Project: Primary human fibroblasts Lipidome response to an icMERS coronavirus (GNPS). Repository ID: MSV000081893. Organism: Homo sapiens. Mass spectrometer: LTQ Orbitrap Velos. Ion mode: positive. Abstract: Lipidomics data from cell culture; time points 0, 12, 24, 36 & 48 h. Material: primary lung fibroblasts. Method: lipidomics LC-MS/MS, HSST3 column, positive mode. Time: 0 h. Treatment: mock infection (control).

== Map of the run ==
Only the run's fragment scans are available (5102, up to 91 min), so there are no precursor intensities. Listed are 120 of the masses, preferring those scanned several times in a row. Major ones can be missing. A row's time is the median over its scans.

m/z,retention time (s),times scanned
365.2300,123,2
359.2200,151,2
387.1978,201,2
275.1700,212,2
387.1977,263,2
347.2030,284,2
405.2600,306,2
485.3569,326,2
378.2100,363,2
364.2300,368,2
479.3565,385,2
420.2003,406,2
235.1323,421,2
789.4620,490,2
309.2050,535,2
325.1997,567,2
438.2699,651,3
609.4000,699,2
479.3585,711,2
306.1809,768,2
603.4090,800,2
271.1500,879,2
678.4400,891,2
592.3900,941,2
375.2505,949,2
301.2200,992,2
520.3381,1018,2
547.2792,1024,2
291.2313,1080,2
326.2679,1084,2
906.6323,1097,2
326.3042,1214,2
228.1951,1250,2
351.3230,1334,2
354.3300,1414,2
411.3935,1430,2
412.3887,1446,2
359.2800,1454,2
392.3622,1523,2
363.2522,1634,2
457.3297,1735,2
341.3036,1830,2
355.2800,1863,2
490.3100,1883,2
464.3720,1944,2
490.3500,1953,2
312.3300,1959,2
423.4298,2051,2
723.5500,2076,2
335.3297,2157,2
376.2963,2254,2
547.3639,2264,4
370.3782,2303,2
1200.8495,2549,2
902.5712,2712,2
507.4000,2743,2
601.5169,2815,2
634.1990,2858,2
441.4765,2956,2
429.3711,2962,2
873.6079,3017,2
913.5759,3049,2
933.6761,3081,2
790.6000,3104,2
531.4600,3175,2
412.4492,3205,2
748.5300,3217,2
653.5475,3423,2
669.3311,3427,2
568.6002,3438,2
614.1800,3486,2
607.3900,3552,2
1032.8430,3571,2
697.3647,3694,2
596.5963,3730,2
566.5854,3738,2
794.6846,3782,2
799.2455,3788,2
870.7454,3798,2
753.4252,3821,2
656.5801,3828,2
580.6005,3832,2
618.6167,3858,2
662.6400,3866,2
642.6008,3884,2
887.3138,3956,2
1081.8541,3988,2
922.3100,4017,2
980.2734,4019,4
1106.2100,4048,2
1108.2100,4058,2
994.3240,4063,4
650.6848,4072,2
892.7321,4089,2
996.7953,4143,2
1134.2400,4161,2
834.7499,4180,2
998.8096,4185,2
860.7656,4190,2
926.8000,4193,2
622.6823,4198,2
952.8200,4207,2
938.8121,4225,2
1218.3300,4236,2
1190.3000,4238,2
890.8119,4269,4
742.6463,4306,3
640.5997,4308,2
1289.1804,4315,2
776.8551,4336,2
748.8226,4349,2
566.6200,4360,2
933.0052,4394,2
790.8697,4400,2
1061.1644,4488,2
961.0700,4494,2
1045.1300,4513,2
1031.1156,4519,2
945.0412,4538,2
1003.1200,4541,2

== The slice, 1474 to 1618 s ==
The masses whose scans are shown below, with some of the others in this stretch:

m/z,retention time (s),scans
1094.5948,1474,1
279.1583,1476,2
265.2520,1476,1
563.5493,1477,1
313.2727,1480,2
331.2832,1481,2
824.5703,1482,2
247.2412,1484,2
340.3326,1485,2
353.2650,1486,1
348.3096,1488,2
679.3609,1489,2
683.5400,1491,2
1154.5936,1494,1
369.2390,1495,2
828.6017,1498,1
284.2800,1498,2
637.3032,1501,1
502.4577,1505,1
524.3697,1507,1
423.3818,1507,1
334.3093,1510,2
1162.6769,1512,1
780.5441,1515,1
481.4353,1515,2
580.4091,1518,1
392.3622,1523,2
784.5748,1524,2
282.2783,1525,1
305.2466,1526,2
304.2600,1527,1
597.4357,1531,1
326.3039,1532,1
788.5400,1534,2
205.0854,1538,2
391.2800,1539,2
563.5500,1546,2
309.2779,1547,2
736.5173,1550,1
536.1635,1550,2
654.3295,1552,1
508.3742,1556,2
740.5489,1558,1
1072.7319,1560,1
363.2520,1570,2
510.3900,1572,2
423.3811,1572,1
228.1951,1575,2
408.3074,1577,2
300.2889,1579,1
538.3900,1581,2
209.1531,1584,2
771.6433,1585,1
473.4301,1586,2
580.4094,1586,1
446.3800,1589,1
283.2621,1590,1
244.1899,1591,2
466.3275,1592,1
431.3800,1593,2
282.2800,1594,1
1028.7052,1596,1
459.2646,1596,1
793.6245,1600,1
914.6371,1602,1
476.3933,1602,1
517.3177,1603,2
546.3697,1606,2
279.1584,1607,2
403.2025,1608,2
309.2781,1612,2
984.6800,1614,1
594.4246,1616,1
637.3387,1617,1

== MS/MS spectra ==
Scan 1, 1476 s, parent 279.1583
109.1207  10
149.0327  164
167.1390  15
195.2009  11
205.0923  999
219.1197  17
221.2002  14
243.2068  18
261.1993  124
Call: Likely formula C16H22O4 ([M+H]+, ion C16H23O4+). Much of the strong signal is not assigned to this ion.

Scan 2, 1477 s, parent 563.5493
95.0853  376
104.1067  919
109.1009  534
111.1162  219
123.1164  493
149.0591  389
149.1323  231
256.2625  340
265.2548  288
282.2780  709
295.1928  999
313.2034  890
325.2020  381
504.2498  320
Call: Possibly a dimer of the ion at 282.2780. By mass alone: 149.1323 C11H17+, 123.1164 C9H15+, 111.1162 C8H15+, 109.1009 C8H13+, 104.1067 C5H14NO+, 95.0853 C7H11+. Commonly read as 104.1067 (choline), though other structures fit.

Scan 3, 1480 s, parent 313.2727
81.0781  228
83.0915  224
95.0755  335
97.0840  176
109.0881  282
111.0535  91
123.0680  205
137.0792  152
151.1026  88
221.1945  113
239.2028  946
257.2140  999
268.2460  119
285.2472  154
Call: Ion formula C19H37O3+; adduct and structure open. This scan alone may not settle the call. Much of the strong signal is not assigned to this ion.

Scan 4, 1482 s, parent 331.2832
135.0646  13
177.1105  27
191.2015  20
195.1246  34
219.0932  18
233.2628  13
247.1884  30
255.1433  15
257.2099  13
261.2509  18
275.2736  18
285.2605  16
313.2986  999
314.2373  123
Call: Tentative composition C19H39O4+. This scan alone may not settle the call. Much of the strong signal is not assigned to this ion.

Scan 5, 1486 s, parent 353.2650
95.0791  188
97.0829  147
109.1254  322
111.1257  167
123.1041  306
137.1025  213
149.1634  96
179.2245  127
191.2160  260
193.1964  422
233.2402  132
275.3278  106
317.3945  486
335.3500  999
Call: Tentative composition C19H38NaO4+. Another ion of the same compound would help confirm this. Much of the strong signal is not assigned to this ion.

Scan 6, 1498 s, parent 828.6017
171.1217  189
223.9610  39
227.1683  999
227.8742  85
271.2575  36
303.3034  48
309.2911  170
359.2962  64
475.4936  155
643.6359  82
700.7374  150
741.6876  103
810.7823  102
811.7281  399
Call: Tentative composition C42H86NO14+. This scan alone may not settle the call.

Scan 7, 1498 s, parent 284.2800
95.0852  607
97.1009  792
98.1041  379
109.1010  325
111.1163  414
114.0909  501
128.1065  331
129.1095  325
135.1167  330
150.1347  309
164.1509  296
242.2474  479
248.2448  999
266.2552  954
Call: No annotation.

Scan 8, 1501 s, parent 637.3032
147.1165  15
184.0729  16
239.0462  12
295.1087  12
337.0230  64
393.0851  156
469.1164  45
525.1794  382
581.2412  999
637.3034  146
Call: Mass differences fit C4H8 to 581.2412. Formula candidates: C29H49O15+, score 0.69; C27H50NaO15+, score 0.19. If right, neutral C29H48O15, [M+H]+. If C29H49O15+: fragments: 581.2412 C25H41O15+, 525.1794 C21H33O15+, 469.1164 C17H25O15+, 393.0851 C11H21O15+.

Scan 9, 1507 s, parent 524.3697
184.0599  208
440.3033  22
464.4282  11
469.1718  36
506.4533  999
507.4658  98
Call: Ion formula C26H55NO7P+; adduct and structure open. This scan alone may not settle the call. Much of the strong signal is not assigned to this ion.

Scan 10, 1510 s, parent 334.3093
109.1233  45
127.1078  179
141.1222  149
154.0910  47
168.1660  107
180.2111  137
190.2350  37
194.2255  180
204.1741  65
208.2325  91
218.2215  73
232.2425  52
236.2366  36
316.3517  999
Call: Tentative composition C22H40NO+. This scan alone may not settle the call. Much of the strong signal is not assigned to this ion.

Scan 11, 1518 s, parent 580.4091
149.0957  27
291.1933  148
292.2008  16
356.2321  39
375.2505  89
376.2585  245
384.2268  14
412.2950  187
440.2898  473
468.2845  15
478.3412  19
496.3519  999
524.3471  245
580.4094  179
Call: Tentative composition C35H54N3O4+.
Fragment ions:
- 376.2585 = C21H34N3O3+
- 412.2950 = C25H38N3O2+
- 440.2898 = C26H38N3O3+
- 496.3519 = C30H46N3O3+ loss of C5H8O
- 524.3471 = C31H46N3O4+ loss of C4H8
- 580.4094 = C35H54N3O4+ (precursor)

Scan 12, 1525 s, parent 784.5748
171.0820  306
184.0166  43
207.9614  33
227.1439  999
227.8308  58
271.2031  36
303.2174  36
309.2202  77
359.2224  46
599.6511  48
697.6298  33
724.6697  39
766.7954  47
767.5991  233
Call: Tentatively CCCCCCCCCCCC(=O)OCCOCCOCCOCCOCCOCCOCCOCCOCCOCCOC(=O)CCCCCCC or a related isomer (C40H78O13, [M+NH4]+). Likely class: Glycerolipids. This scan alone may not settle the call.
Fragment ions:
- 227.1439 = C16H19O+
- 309.2202 = C22H29O+
- 359.2224 = C22H31O4+

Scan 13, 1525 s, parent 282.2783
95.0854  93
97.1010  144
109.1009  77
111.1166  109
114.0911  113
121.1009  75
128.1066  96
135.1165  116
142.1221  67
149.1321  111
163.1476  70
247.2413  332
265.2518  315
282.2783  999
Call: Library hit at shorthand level: FA 18:1 amide | C18H35NO | [M+H]+.
Fragment ions:
- 95.0854 = C7H11+
- 97.1010 = C7H13+
- 109.1009 = C8H13+
- 111.1166 = C8H15+
- 114.0911 = C6H12NO+
- 121.1009 = C9H13+
- 128.1066 = C7H14NO+
- 135.1165 = C10H15+
- 142.1221 = C8H16NO+
- 149.1321 = C11H17+
- 247.2413 = C18H31+ loss of H2O + NH3
- 265.2518 = C18H33O+ loss of NH3
- 282.2783 = C18H36NO+ (precursor)

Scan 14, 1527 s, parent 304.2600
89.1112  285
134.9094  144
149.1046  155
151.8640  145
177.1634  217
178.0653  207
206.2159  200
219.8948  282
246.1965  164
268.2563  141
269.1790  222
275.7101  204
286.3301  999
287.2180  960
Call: Appears at about the same time as scan 13, and the two masses fit one molecule, C18H35NO, as [M+H]+ there and [M+Na]+ here. That would make the ion C18H35NNaO+.

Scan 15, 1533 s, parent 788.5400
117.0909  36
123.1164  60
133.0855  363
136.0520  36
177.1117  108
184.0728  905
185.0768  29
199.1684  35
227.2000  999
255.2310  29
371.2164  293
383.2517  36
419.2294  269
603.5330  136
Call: Probably PS 36:2, C42H78NO10P, as [M+H]+.
Fragment ions:
- 123.1164 = C9H15+
- 184.0728 = C5H15NO4P+
- 227.2000 = C14H27O2+
- 371.2164 = C16H36O7P+
- 603.5330 = C39H71O4+

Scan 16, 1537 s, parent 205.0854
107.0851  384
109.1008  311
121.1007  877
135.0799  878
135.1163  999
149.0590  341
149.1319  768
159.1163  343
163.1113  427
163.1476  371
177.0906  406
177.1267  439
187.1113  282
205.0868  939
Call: Ion formula C12H13O3+; adduct and structure open.

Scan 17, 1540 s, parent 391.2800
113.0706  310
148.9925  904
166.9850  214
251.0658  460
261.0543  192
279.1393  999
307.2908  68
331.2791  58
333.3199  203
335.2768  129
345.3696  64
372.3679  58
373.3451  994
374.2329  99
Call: Tentative composition C24H39O4+. This scan alone may not settle the call. Much of the strong signal is not assigned to this ion.

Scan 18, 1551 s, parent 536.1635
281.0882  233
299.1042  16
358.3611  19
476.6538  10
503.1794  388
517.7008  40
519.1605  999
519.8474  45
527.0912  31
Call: Likely siloxane background ion. This scan alone may not settle the call.

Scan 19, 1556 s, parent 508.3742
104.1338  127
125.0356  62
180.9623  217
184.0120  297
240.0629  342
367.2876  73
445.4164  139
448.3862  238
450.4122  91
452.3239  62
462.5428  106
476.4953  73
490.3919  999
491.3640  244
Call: Tentative composition C26H55NO6P+.

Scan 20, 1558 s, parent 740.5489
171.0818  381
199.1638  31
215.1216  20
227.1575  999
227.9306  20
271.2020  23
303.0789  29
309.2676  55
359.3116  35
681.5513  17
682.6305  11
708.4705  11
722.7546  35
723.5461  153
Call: Ion formula C38H78NO12+; adduct and structure open. This scan alone may not settle the call. Much of the strong signal is not assigned to this ion.

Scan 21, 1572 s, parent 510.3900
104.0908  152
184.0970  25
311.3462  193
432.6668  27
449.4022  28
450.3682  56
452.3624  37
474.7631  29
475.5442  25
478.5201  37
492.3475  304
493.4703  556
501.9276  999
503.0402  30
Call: Tentative composition C26H57NO6P+. Much of the strong signal is not assigned to this ion.

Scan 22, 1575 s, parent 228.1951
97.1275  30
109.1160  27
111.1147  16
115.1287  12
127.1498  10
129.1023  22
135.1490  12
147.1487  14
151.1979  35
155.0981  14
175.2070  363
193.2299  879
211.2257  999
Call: Tentative composition C13H26NO2+. This scan alone may not settle the call. Much of the strong signal is not assigned to this ion.

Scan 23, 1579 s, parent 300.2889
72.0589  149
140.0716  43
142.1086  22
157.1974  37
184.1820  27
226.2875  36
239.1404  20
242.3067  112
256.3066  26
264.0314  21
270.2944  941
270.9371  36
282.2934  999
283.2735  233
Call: Tentative composition C18H38NO2+.

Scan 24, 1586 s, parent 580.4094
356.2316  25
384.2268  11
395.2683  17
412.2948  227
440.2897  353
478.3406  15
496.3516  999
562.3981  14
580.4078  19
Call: Tentative composition C35H54N3O4+.
Fragment ions:
- 412.2948 = C25H38N3O2+
- 440.2897 = C26H38N3O3+
- 496.3516 = C30H46N3O3+ loss of C5H8O
- 580.4078 = C35H54N3O4+ (precursor)

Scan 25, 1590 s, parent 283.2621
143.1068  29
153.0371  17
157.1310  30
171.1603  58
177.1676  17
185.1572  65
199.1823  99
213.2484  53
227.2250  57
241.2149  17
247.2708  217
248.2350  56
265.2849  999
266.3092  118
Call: Tentative composition C18H35O2+. This scan alone may not settle the call. Much of the strong signal is not assigned to this ion.

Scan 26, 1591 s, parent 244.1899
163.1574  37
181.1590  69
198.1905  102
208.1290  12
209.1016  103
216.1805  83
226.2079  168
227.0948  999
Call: Ion formula C13H26NO3+; adduct and structure open. This scan alone may not settle the call. Much of the strong signal is not assigned to this ion.

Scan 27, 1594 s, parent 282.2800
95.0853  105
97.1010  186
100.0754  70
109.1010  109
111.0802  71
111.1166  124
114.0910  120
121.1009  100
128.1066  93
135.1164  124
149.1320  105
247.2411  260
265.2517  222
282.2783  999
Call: A weak lead: FA 18:1 amide, C18H35NO, [M+H]+.
Fragment ions:
- 95.0853 = C7H11+
- 97.1010 = C7H13+
- 100.0754 = C5H10NO+
- 109.1010 = C8H13+
- 111.0802 = C7H11O+
- 111.1166 = C8H15+
- 114.0910 = C6H12NO+
- 121.1009 = C9H13+
- 128.1066 = C7H14NO+
- 135.1164 = C10H15+
- 149.1320 = C11H17+
- 247.2411 = C18H31+ loss of H2O + NH3
- 265.2517 = C18H33O+ loss of NH3
- 282.2783 = C18H36NO+ (precursor)

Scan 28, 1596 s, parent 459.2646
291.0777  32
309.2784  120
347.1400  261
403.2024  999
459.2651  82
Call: Tentative composition C27H40O4P+.
Fragment ions:
- 347.1400 = C19H24O4P+
- 403.2024 = C23H32O4P+ loss of C4H8
- 459.2651 = C27H40O4P+ (precursor)

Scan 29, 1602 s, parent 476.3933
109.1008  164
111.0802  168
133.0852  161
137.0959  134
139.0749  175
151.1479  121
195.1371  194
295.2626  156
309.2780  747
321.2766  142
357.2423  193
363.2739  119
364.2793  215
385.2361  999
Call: Likely formula C26H50O6 ([M+NH4]+, ion C26H54NO6+). Much of the strong signal is not assigned to this ion.

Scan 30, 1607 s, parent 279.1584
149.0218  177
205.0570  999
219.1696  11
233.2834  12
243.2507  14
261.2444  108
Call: Ion formula C16H23O4+; adduct and structure open. This scan alone may not settle the call. Much of the strong signal is not assigned to this ion.

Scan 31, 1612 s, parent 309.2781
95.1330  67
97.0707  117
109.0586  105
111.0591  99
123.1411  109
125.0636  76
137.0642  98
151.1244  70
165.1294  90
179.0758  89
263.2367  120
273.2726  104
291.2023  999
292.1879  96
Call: Ion formula C20H37O2+; adduct and structure open. This scan alone may not settle the call. Much of the strong signal is not assigned to this ion.

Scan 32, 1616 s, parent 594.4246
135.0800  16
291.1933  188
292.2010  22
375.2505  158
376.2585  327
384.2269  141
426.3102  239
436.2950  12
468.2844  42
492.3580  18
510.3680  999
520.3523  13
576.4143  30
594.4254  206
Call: Formula candidates: C34H61NO5P+, score 0.42.

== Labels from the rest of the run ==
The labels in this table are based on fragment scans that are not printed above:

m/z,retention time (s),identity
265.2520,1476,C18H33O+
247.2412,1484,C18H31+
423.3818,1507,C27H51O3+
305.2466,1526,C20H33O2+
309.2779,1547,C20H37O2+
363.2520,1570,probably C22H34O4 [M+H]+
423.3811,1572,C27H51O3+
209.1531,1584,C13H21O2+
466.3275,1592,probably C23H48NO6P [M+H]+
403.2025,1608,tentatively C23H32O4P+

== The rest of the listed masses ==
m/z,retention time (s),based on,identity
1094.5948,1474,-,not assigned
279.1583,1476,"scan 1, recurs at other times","probably C16H22O4 [M+H]+ (the spectrum may be mixed) (perhaps background, or a peak's tail)"
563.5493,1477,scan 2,not assigned
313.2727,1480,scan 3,probably C19H37O3+ (the spectrum may be mixed)
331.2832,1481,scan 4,tentatively C19H39O4+ (the spectrum may be mixed)
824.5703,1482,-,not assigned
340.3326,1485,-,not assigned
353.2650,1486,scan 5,tentatively C19H38NaO4+ (the spectrum may be mixed)
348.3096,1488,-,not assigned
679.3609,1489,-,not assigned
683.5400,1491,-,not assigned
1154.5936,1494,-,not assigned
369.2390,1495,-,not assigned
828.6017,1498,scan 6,tentatively C42H86NO14+
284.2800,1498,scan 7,not assigned
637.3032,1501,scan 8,not assigned
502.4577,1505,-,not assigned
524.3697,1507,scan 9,probably C26H55NO7P+ (the spectrum may be mixed)
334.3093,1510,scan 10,tentatively C22H40NO+ (the spectrum may be mixed)
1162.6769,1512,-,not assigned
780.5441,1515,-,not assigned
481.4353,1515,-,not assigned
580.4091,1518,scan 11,tentatively C35H54N3O4+
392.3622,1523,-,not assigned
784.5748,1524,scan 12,"tentatively CCCCCCCCCCCC(=O)OCCOCCOCCOCCOCCOCCOCCOCCOCCOCCOC(=O)CCCCCCC or an isomer, C40H78O13 [M+NH4]+, usually a lab contaminant"
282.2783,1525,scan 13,"putatively FA 18:1 amide, C18H35NO [M+H]+, usually a lab contaminant"
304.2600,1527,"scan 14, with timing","probably [M+Na]+ of the molecule that gives 282.2783 (putatively FA 18:1 amide), usually a lab contaminant"
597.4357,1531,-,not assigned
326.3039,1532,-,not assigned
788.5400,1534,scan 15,"likely PS 36:2, C42H78NO10P [M+H]+"
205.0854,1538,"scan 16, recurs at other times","probably C12H13O3+ (perhaps background, or a peak's tail)"
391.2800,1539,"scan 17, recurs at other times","tentatively C24H39O4+ (the spectrum may be mixed) (perhaps background, or a peak's tail)"
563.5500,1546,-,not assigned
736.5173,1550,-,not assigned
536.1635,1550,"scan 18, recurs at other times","probably a siloxane background ion (perhaps background, or a peak's tail)"
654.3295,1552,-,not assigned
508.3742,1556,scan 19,tentatively C26H55NO6P+
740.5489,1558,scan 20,probably C38H78NO12+ (the spectrum may be mixed)
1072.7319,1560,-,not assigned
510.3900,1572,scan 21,tentatively C26H57NO6P+ (the spectrum may be mixed)
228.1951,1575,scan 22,tentatively C13H26NO2+ (the spectrum may be mixed)
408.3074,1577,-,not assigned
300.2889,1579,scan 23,tentatively C18H38NO2+
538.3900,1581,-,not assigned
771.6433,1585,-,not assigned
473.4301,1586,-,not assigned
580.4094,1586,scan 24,tentatively C35H54N3O4+
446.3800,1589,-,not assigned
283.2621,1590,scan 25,tentatively C18H35O2+ (the spectrum may be mixed)
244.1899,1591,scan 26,probably C13H26NO3+ (the spectrum may be mixed)
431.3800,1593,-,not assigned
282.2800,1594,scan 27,"tentatively FA 18:1 amide, C18H35NO [M+H]+, usually a lab contaminant"
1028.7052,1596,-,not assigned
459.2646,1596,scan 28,tentatively C27H40O4P+
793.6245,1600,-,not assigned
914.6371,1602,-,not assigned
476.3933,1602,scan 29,probably C26H50O6 [M+NH4]+ (the spectrum may be mixed)
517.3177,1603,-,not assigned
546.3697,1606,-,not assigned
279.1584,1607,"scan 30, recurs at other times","probably C16H23O4+ (the spectrum may be mixed) (perhaps background, or a peak's tail)"
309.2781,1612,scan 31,probably C20H37O2+ (the spectrum may be mixed)
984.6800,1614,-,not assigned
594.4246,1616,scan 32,not assigned
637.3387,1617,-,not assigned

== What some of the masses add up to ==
- At 1525 s, 2 masses probably come from one molecule, putatively FA 18:1 amide (C18H35NO), usually a lab contaminant: 282.2783 [M+H]+ and 304.2600 [M+Na]+.